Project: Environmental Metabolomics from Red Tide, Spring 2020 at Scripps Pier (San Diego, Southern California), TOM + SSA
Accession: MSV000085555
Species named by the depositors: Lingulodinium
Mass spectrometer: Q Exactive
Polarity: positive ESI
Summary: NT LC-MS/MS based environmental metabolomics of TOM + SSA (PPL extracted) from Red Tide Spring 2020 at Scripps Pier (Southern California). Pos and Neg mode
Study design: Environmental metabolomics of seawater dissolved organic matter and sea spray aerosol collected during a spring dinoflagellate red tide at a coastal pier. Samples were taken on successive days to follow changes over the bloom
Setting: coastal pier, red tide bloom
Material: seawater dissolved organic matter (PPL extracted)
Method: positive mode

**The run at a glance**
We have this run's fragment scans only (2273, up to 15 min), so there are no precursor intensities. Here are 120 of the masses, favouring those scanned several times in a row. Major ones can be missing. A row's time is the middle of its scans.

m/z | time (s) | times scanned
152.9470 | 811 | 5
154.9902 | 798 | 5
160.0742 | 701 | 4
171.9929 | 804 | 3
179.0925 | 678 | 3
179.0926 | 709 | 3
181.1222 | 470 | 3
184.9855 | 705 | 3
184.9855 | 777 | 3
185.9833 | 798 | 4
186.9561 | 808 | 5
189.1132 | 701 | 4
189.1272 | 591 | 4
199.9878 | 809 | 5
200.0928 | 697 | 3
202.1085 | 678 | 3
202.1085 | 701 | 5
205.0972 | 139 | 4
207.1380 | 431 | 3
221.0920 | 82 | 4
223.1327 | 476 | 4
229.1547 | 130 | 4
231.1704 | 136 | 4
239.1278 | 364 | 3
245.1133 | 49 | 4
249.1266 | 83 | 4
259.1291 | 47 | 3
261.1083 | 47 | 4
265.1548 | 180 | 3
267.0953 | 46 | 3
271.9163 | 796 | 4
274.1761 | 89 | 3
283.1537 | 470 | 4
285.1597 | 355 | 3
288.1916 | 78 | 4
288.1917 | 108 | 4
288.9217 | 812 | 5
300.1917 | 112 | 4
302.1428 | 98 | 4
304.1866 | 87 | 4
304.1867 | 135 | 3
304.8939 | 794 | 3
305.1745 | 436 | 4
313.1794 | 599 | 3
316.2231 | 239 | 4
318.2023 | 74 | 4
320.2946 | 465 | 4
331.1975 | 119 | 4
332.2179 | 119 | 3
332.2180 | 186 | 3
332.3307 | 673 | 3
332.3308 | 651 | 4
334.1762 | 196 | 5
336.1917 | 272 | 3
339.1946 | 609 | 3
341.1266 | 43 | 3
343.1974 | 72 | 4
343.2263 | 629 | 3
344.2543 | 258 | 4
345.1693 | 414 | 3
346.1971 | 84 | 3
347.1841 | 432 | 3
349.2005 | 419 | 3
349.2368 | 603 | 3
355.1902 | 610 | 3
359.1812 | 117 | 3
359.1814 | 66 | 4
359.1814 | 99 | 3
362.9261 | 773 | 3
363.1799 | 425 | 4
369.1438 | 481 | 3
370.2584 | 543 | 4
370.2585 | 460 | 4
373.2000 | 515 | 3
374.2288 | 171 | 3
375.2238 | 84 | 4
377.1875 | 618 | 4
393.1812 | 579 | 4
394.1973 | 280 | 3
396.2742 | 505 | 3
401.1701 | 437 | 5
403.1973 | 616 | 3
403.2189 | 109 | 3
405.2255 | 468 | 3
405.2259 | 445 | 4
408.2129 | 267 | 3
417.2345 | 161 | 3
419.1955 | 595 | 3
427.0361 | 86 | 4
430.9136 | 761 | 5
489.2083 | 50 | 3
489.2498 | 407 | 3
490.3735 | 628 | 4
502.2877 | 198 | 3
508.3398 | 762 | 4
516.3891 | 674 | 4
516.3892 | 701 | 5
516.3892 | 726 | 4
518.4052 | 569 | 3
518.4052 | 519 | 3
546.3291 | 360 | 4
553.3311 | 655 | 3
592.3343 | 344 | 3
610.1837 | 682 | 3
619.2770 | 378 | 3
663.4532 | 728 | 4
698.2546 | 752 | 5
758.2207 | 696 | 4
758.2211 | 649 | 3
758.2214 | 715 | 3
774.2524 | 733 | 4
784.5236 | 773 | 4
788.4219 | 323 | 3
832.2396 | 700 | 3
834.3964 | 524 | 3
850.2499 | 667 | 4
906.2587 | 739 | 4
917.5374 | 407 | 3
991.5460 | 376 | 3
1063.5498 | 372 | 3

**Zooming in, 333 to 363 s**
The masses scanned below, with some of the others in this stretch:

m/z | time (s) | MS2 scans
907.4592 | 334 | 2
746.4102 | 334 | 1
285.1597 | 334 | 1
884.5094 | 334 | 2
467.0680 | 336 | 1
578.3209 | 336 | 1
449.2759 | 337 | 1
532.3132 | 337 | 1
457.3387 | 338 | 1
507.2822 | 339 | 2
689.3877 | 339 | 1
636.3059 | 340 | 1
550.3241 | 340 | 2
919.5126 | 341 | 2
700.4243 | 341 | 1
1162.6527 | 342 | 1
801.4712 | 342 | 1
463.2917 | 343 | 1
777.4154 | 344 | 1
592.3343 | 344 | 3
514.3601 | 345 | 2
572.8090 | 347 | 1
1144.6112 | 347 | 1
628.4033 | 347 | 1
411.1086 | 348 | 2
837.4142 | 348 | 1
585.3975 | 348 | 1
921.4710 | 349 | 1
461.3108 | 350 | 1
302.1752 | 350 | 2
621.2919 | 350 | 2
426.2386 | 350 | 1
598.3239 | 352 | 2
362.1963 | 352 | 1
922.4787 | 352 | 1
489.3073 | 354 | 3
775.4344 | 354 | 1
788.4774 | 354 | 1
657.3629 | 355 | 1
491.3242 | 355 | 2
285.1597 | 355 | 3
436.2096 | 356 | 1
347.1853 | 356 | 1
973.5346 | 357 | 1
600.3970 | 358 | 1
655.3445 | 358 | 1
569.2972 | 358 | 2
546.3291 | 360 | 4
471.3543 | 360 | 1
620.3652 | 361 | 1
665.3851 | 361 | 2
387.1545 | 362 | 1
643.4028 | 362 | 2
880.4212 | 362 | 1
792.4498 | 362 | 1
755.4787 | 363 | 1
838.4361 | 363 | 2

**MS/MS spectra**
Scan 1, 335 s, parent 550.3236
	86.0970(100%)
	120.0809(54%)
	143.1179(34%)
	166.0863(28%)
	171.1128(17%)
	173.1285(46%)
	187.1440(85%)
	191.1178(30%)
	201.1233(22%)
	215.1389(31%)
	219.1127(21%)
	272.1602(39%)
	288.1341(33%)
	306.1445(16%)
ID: [M+H]+ of C27H43N5O7; a weak lead is CC(C)CC(N)C(=O)NC(CC(C)C)C(=O)NC(C)C(=O)NC(Cc1ccccc1)C(=O)NC(CO)C(=O)O or something close to it.
Peaks: 86.0970 = C5H12N+ | 143.1179 = C7H15N2O+ | 166.0863 = C9H12NO2+ | 171.1128 = C8H15N2O2+ | 173.1285 = C8H17N2O2+ | 187.1440 = C9H19N2O2+ | 191.1178 = C11H15N2O+ | 201.1233 = C9H17N2O3+ | 215.1389 = C10H19N2O3+ | 219.1127 = C12H15N2O2+ | 272.1602 = C12H22N3O4+ | 288.1341 = C15H18N3O3+ | 306.1445 = C15H20N3O4+

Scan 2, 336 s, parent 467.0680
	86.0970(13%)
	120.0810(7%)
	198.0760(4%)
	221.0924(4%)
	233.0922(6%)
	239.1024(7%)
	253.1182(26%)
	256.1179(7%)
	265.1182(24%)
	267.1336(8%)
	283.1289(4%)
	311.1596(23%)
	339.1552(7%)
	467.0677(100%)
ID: By mass alone: 86.0970 C5H12N+. Often a marker: 86.0970 (leucine or isoleucine immonium); isomers are possible. No formula scored well. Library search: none.

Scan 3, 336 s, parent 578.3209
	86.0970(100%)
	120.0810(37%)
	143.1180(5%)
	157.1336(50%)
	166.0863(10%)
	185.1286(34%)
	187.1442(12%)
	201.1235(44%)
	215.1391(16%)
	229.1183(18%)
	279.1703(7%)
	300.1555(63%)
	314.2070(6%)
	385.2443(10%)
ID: By mass alone: 157.1336 C8H17N2O+, 143.1180 C7H15N2O+, 86.0970 C5H12N+. Often a marker: 86.0970 (leucine or isoleucine immonium); isomers are possible. No formula scored well. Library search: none.

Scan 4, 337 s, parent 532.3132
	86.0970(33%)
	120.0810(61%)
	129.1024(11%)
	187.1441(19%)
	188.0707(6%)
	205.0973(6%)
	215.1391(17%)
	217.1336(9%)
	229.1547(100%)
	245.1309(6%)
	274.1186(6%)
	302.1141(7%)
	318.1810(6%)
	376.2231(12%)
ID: Elutes with scan 1, and the two masses fit one molecule, C27H43N5O7, as [M+H]+ there and [M+H-H2O]+ here. That would make the ion C27H42N5O6+.
Peaks: 86.0970 = C5H12N+ | 187.1441 = C9H19N2O2+ | 188.0707 = C11H10NO2+ | 205.0973 = C11H13N2O2+ | 215.1391 = C10H19N2O3+ | 217.1336 = C13H17N2O+ | 229.1547 = C11H21N2O3+ | 274.1186 = C14H16N3O3+ | 302.1141 = C15H16N3O4+ | 318.1810 = C17H24N3O3+ | 376.2231 = C20H30N3O4+

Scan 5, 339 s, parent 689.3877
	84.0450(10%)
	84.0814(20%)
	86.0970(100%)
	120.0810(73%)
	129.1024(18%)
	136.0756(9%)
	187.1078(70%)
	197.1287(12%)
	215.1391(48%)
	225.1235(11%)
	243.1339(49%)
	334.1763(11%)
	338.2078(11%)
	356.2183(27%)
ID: By mass alone: 136.0756 C8H10NO+, 86.0970 C5H12N+, 84.0814 C5H10N+, 84.0450 C4H6NO+. Often a marker: 86.0970 (leucine or isoleucine immonium), 84.0814 (lysine or pipecolate immonium); isomers are possible. No formula scored well. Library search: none.

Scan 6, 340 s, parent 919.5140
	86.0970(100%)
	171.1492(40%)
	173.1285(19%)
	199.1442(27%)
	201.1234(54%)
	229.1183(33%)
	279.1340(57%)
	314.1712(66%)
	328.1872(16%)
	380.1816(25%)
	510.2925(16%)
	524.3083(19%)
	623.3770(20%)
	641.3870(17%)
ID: Ion C44H71N8O13+, likely [M+H]+ of C44H70N8O13; structure open.
Peaks: 86.0970 = C5H12N+ | 171.1492 = C9H19N2O+ | 173.1285 = C8H17N2O2+ | 199.1442 = C10H19N2O2+ | 201.1234 = C9H17N2O3+ | 229.1183 = C10H17N2O4+ | 279.1340 = C14H19N2O4+ | 314.1712 = C14H24N3O5+ | 328.1872 = C15H26N3O5+ | 380.1816 = C18H26N3O6+

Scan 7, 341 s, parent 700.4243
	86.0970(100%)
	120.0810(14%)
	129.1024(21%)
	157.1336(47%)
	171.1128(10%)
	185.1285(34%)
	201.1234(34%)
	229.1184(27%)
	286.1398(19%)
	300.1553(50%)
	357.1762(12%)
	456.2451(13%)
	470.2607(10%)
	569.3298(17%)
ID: Ion formula probably C32H58N7O10+. The call may need more than this one scan.
Peaks: 86.0970 = C5H12N+ | 157.1336 = C8H17N2O+ | 171.1128 = C8H15N2O2+ | 185.1285 = C9H17N2O2+ | 201.1234 = C9H17N2O3+ | 229.1184 = C10H17N2O4+ | 286.1398 = C12H20N3O5+ | 300.1553 = C13H22N3O5+ | 357.1762 = C14H29O10+ | 456.2451 = C20H34N5O7+ | 470.2607 = C21H36N5O7+ | 569.3298 = C26H45N6O8+

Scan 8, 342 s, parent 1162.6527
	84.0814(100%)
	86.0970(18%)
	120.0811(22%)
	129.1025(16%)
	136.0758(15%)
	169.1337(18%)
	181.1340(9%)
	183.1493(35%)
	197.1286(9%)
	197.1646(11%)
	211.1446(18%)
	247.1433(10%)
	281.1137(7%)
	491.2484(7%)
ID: By mass alone: 169.1337 C9H17N2O+, 136.0758 C8H10NO+, 86.0970 C5H12N+, 84.0814 C5H10N+. Often a marker: 136.0758 (tyrosine immonium), 86.0970 (leucine or isoleucine immonium), 84.0814 (lysine or pipecolate immonium); isomers are possible. No formula scored well. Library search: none.

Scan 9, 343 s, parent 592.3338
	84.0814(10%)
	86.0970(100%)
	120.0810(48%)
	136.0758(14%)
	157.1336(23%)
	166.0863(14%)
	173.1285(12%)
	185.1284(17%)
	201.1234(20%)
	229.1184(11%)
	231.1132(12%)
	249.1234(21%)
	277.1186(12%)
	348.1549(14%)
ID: By mass alone: 173.1285 C8H17N2O2+, 157.1336 C8H17N2O+, 136.0758 C8H10NO+, 86.0970 C5H12N+, 84.0814 C5H10N+. Often a marker: 86.0970 (leucine or isoleucine immonium); isomers are possible. Ranked ion formulas (unconfirmed): C29H46N5O8+, score 0.21. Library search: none.

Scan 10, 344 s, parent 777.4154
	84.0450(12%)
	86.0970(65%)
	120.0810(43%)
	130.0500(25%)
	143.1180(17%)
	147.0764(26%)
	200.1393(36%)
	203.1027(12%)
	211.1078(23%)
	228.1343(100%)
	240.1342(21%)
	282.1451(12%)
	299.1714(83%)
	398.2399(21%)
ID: By mass alone: 147.0764 C5H11N2O3+, 143.1180 C7H15N2O+, 130.0500 C5H8NO3+, 86.0970 C5H12N+, 84.0450 C4H6NO+. Often a marker: 86.0970 (leucine or isoleucine immonium); isomers are possible. No formula scored well. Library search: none.

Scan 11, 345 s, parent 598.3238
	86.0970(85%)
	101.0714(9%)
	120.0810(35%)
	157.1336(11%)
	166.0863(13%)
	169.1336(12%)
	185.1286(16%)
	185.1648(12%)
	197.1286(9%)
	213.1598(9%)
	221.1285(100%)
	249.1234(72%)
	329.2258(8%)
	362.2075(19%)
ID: Ion formula probably C31H44N5O7+.
Peaks: 86.0970 = C5H12N+ | 101.0714 = C4H9N2O+ | 157.1336 = C8H17N2O+ | 166.0863 = C9H12NO2+ | 169.1336 = C9H17N2O+ | 185.1286 = C9H17N2O2+ | 185.1648 = C10H21N2O+ | 197.1286 = C10H17N2O2+ | 213.1598 = C11H21N2O2+ | 221.1285 = C12H17N2O2+ | 249.1234 = C13H17N2O3+ | 362.2075 = C19H28N3O4+

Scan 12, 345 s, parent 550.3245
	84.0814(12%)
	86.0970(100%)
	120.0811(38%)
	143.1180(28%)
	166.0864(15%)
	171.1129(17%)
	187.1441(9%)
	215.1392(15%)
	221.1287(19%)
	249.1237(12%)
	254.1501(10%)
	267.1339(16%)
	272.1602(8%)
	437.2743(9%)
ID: Ion C27H44N5O7+, likely [M+H]+ of C27H43N5O7; structure open.
Peaks: 84.0814 = C5H10N+ | 86.0970 = C5H12N+ | 143.1180 = C7H15N2O+ | 166.0864 = C9H12NO2+ | 171.1129 = C8H15N2O2+ | 187.1441 = C9H19N2O2+ | 215.1392 = C10H19N2O3+ | 221.1287 = C12H17N2O2+ | 249.1237 = C13H17N2O3+ | 254.1501 = C12H20N3O3+ | 267.1339 = C13H19N2O4+ | 272.1602 = C12H22N3O4+

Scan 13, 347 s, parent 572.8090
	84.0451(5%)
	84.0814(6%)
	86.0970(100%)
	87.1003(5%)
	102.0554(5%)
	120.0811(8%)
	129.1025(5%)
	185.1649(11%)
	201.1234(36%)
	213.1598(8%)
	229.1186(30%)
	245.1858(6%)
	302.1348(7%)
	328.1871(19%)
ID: By mass alone: 102.0554 C4H8NO2+, 86.0970 C5H12N+, 84.0814 C5H10N+, 84.0451 C4H6NO+. Often a marker: 86.0970 (leucine or isoleucine immonium); isomers are possible. No formula scored well. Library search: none.

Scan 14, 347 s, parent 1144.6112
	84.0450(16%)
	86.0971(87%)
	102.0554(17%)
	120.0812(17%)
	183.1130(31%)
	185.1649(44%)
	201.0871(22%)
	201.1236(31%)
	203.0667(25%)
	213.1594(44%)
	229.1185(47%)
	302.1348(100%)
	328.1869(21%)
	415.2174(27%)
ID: By mass alone: 102.0554 C4H8NO2+, 86.0971 C5H12N+, 84.0450 C4H6NO+. Often a marker: 86.0971 (leucine or isoleucine immonium), 84.0450 (glutamate or glutamine fragment); isomers are possible. No formula scored well. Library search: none.

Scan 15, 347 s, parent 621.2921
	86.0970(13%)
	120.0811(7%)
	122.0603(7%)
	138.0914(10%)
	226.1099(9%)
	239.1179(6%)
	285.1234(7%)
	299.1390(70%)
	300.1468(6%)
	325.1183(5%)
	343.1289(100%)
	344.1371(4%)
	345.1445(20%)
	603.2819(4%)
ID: Ion C33H41N4O8+, likely [M+H]+ of C33H40N4O8; structure open.
Peaks: 86.0970 = C5H12N+ | 122.0603 = C7H8NO+ | 138.0914 = C8H12NO+ | 239.1179 = C15H15N2O+ | 285.1234 = C16H17N2O3+ | 299.1390 = C17H19N2O3+ | 325.1183 = C18H17N2O4+ | 343.1289 = C18H19N2O5+ | 345.1445 = C18H21N2O5+ | 603.2819 = C33H39N4O7+ (loss of H2O)
Possible structures for C33H40N4O8 [M+H]+ (probability): C=CC1=C(C)C(=O)NC1(O)Cc1[nH]c(Cc2[nH]c3c(c2C)C(=O)CC3=C2NC(C(=O)O)C(C)C2CCC(=O)O)c(CC)c1CO: 0.16 | C=CC1=C(C)C(=O)NC1(O)Cc1[nH]c(Cc2[nH]c3c(c2C)C(=O)CC3=C2NC(CC(=O)O)C(C)C2CC(=O)O)c(CC)c1CO: 0.04 | not listed: 0.80

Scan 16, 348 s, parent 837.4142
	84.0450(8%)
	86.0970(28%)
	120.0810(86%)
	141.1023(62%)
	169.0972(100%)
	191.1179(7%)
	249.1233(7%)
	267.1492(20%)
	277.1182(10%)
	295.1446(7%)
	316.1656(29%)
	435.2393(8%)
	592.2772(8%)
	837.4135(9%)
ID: Ion C41H57N8O11+, likely [M+H]+ of C41H56N8O11; structure open.
Peaks: 84.0450 = C4H6NO+ | 86.0970 = C5H12N+ | 141.1023 = C7H13N2O+ | 169.0972 = C8H13N2O2+ | 191.1179 = C11H15N2O+ | 249.1233 = C13H17N2O3+ | 267.1492 = C17H19N2O+ | 277.1182 = C14H17N2O4+ | 295.1446 = C18H19N2O2+ | 316.1656 = C17H22N3O3+ | 837.4135 = C41H57N8O11+ (precursor)

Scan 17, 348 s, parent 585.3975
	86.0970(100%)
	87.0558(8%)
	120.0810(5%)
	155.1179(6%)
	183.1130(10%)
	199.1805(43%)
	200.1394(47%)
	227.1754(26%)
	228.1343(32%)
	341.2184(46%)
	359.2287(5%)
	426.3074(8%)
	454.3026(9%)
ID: Ion C28H53N6O7+, likely [M+H]+ of C28H52N6O7; structure open.
Peaks: 86.0970 = C5H12N+ | 87.0558 = C3H7N2O+ | 155.1179 = C8H15N2O+ | 183.1130 = C9H15N2O2+ | 199.1805 = C11H23N2O+ | 200.1394 = C9H18N3O2+ | 227.1754 = C12H23N2O2+ | 228.1343 = C10H18N3O3+ | 341.2184 = C16H29N4O4+ | 359.2287 = C16H31N4O5+ | 426.3074 = C21H40N5O4+ | 454.3026 = C22H40N5O5+

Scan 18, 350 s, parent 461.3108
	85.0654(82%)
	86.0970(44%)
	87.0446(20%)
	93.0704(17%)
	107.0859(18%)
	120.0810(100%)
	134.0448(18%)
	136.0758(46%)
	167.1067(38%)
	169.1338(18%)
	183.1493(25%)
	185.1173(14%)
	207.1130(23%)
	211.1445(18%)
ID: By mass alone: 169.1338 C9H17N2O+, 136.0758 C8H10NO+, 107.0859 C8H11+, 93.0704 C7H9+, 87.0446 C4H7O2+, 86.0970 C5H12N+, 85.0654 C5H9O+. Often a marker: 136.0758 (tyrosine immonium), 86.0970 (leucine or isoleucine immonium); isomers are possible. No formula scored well. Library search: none.

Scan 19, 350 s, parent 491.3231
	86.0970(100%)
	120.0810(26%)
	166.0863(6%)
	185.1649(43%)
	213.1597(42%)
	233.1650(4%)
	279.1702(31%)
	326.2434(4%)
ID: Ion C26H43N4O5+, likely [M+H]+ of C26H42N4O5; structure open.
Peaks: 86.0970 = C5H12N+ | 166.0863 = C9H12NO2+ | 185.1649 = C10H21N2O+ | 213.1597 = C11H21N2O2+ | 233.1650 = C14H21N2O+ | 279.1702 = C15H23N2O3+ | 326.2434 = C17H32N3O3+
Possible structures for C26H42N4O5 [M+H]+ (probability): CC(C)CC(N)C(=O)NC(C(=O)NC(CC(C)C)C(=O)NC(Cc1ccccc1)C(=O)O)C(C)C (in silico): 0.06 | CC(C)CC(N)C(=O)NC(CC(C)C)C(=O)NC(C(=O)NC(Cc1ccccc1)C(=O)O)C(C)C: 0.05 | not listed: 0.89

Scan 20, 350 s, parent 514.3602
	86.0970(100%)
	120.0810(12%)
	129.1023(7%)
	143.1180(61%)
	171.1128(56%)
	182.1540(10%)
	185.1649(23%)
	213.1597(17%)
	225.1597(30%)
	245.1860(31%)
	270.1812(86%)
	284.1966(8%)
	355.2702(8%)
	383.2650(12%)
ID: Ion C25H48N5O6+, likely [M+H]+ of C25H47N5O6; structure open.
Peaks: 86.0970 = C5H12N+ | 143.1180 = C7H15N2O+ | 171.1128 = C8H15N2O2+ | 182.1540 = C11H20NO+ | 185.1649 = C10H21N2O+ | 213.1597 = C11H21N2O2+ | 225.1597 = C12H21N2O2+ | 245.1860 = C12H25N2O3+ | 270.1812 = C13H24N3O3+ | 284.1966 = C14H26N3O3+ | 355.2702 = C18H35N4O3+ | 383.2650 = C19H35N4O4+

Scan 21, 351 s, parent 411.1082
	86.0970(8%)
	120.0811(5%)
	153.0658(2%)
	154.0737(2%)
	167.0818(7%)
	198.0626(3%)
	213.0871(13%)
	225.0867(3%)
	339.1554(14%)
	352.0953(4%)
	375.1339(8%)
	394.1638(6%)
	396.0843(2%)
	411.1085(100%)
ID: Precursor loses HCl to 375.1339. By mass alone: 167.0818 C8H11N2O2+, 153.0658 C7H9N2O2+, 86.0970 C5H12N+. Often a marker: 86.0970 (leucine or isoleucine immonium); isomers are possible. No formula scored well. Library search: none.

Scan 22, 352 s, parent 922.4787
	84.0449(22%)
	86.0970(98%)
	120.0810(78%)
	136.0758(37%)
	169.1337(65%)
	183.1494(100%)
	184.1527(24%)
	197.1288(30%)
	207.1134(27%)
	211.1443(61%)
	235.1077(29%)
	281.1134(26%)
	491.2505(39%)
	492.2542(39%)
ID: By mass alone: 169.1337 C9H17N2O+, 136.0758 C8H10NO+, 86.0970 C5H12N+, 84.0449 C4H6NO+. Often a marker: 136.0758 (tyrosine immonium), 86.0970 (leucine or isoleucine immonium), 84.0449 (glutamate or glutamine fragment); isomers are possible. No formula scored well. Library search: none.

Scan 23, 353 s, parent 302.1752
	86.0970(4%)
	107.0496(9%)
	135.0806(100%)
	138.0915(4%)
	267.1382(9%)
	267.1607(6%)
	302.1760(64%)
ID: Ion formula C18H24NO3+; adduct and structure open.
Peaks: 86.0970 = C5H12N+ | 107.0496 = C7H7O+ | 135.0806 = C9H11O+ | 138.0915 = C8H12NO+ | 267.1382 = C18H19O2+ (loss of H2O + NH3) | 302.1760 = C18H24NO3+ (precursor)

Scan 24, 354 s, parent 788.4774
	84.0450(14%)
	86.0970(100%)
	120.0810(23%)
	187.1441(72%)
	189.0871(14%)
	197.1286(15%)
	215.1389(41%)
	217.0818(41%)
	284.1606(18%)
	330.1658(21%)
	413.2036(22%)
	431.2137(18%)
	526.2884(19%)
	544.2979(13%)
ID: By mass alone: 86.0970 C5H12N+, 84.0450 C4H6NO+. Often a marker: 86.0970 (leucine or isoleucine immonium); isomers are possible. No formula scored well. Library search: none.

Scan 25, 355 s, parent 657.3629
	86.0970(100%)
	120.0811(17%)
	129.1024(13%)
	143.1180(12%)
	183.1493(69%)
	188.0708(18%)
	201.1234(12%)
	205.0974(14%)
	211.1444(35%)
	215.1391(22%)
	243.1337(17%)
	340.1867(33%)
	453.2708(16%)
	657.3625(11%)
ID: By mass alone: 143.1180 C7H15N2O+, 86.0970 C5H12N+. Often a marker: 86.0970 (leucine or isoleucine immonium); isomers are possible. No formula scored well. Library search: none.

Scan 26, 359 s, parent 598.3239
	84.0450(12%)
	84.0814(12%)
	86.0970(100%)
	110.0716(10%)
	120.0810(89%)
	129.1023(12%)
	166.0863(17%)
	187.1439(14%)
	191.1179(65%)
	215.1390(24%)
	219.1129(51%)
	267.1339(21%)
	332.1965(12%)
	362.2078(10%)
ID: Ion C31H44N5O7+, likely [M+H]+ of C31H43N5O7; structure open.
Peaks: 84.0450 = C4H6NO+ | 84.0814 = C5H10N+ | 86.0970 = C5H12N+ | 110.0716 = C5H8N3+ | 166.0863 = C9H12NO2+ | 187.1439 = C9H19N2O2+ | 191.1179 = C11H15N2O+ | 215.1390 = C10H19N2O3+ | 219.1129 = C12H15N2O2+ | 267.1339 = C13H19N2O4+ | 332.1965 = C18H26N3O3+ | 362.2078 = C19H28N3O4+

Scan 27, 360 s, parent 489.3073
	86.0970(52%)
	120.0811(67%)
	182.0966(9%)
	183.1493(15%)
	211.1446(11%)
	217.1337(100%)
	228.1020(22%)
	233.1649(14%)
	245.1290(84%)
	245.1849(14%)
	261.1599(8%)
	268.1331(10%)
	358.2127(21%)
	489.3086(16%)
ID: Ion C26H41N4O5+, likely [M+H]+ of C26H40N4O5; structure open.
Peaks: 86.0970 = C5H12N+ | 182.0966 = C13H12N+ | 183.1493 = C10H19N2O+ | 211.1446 = C11H19N2O2+ | 217.1337 = C13H17N2O+ | 228.1020 = C14H14NO2+ | 233.1649 = C14H21N2O+ | 245.1290 = C14H17N2O2+ | 261.1599 = C15H21N2O2+ | 268.1331 = C17H18NO2+ | 358.2127 = C20H28N3O3+ | 489.3086 = C26H41N4O5+ (precursor)

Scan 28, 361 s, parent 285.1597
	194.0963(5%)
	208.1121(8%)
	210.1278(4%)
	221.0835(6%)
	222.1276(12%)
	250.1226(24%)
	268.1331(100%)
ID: Ion C17H21N2O2+, likely [M+H]+ of C17H20N2O2; structure open.
Peaks: 194.0963 = C14H12N+ (loss of C3H9NO2) | 208.1121 = C15H14N+ (loss of C2H7NO2) | 210.1278 = C15H16N+ (loss of C2H5NO2) | 222.1276 = C16H16N+ (loss of CH5NO2) | 250.1226 = C17H16NO+ (loss of H2O + NH3) | 268.1331 = C17H18NO2+ (loss of NH3)

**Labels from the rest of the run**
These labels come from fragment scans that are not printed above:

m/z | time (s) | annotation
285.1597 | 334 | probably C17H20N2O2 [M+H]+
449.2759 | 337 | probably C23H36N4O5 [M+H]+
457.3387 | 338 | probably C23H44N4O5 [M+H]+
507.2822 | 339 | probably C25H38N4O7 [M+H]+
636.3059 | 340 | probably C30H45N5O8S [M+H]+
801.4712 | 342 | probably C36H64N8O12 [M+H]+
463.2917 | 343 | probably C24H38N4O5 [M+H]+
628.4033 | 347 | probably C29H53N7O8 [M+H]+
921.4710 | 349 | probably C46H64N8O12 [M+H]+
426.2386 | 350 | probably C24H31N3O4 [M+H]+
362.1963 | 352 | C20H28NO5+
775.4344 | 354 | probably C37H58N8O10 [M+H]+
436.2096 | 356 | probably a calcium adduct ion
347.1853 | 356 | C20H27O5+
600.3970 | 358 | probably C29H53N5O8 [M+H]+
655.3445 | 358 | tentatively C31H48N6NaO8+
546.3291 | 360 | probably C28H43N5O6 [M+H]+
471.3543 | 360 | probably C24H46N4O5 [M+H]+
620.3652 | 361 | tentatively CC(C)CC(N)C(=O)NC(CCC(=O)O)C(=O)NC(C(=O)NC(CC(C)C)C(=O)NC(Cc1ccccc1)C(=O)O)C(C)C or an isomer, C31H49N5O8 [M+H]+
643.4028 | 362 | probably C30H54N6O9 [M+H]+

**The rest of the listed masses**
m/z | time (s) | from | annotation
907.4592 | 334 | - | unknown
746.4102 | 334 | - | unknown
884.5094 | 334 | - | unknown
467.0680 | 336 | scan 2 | unknown
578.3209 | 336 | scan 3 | unknown
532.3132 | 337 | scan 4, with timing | probably [M+H-H2O]+ of the molecule that gives 550.3241 (C27H43N5O7)
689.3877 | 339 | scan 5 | unknown
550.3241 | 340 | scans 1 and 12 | tentatively CC(C)CC(N)C(=O)NC(CC(C)C)C(=O)NC(C)C(=O)NC(Cc1ccccc1)C(=O)NC(CO)C(=O)O or an isomer, C27H43N5O7 [M+H]+
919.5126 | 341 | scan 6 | probably C44H70N8O13 [M+H]+
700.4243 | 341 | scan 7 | tentatively C32H58N7O10+
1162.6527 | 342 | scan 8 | unknown
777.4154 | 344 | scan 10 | unknown
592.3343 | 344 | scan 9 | unknown
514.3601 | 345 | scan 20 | probably C25H47N5O6 [M+H]+
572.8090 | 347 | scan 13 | unknown
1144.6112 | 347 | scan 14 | unknown
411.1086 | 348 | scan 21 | unknown
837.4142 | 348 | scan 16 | probably C41H56N8O11 [M+H]+
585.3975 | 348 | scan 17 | probably C28H52N6O7 [M+H]+
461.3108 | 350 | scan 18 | unknown
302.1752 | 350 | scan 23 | C18H24NO3+
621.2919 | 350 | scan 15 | probably C33H40N4O8 [M+H]+
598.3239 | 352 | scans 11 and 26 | probably C31H43N5O7 [M+H]+
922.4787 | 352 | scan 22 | unknown
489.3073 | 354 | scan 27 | probably C26H40N4O5 [M+H]+
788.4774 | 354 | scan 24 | unknown
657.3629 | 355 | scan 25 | unknown
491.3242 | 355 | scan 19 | probably C26H42N4O5 [M+H]+
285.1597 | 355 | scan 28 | probably C17H20N2O2 [M+H]+
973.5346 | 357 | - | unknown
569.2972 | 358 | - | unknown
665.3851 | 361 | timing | probably [M+Na]+ of the molecule that gives 643.4028 (C30H54N6O9)
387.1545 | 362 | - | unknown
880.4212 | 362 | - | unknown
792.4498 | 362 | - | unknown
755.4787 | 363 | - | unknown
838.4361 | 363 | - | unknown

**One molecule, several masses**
- At 340 s, 2 masses probably come from one molecule, tentatively CC(C)CC(N)C(=O)NC(CC(C)C)C(=O)NC(C)C(=O)NC(Cc1ccccc1)C(=O)NC(CO)C(=O)O or an isomer (C27H43N5O7): 550.3241 [M+H]+ and 532.3132 [M+H-H2O]+.
- At 362 s, 2 masses probably come from one molecule, C30H54N6O9: 643.4028 [M+H]+ and 665.3851 [M+Na]+.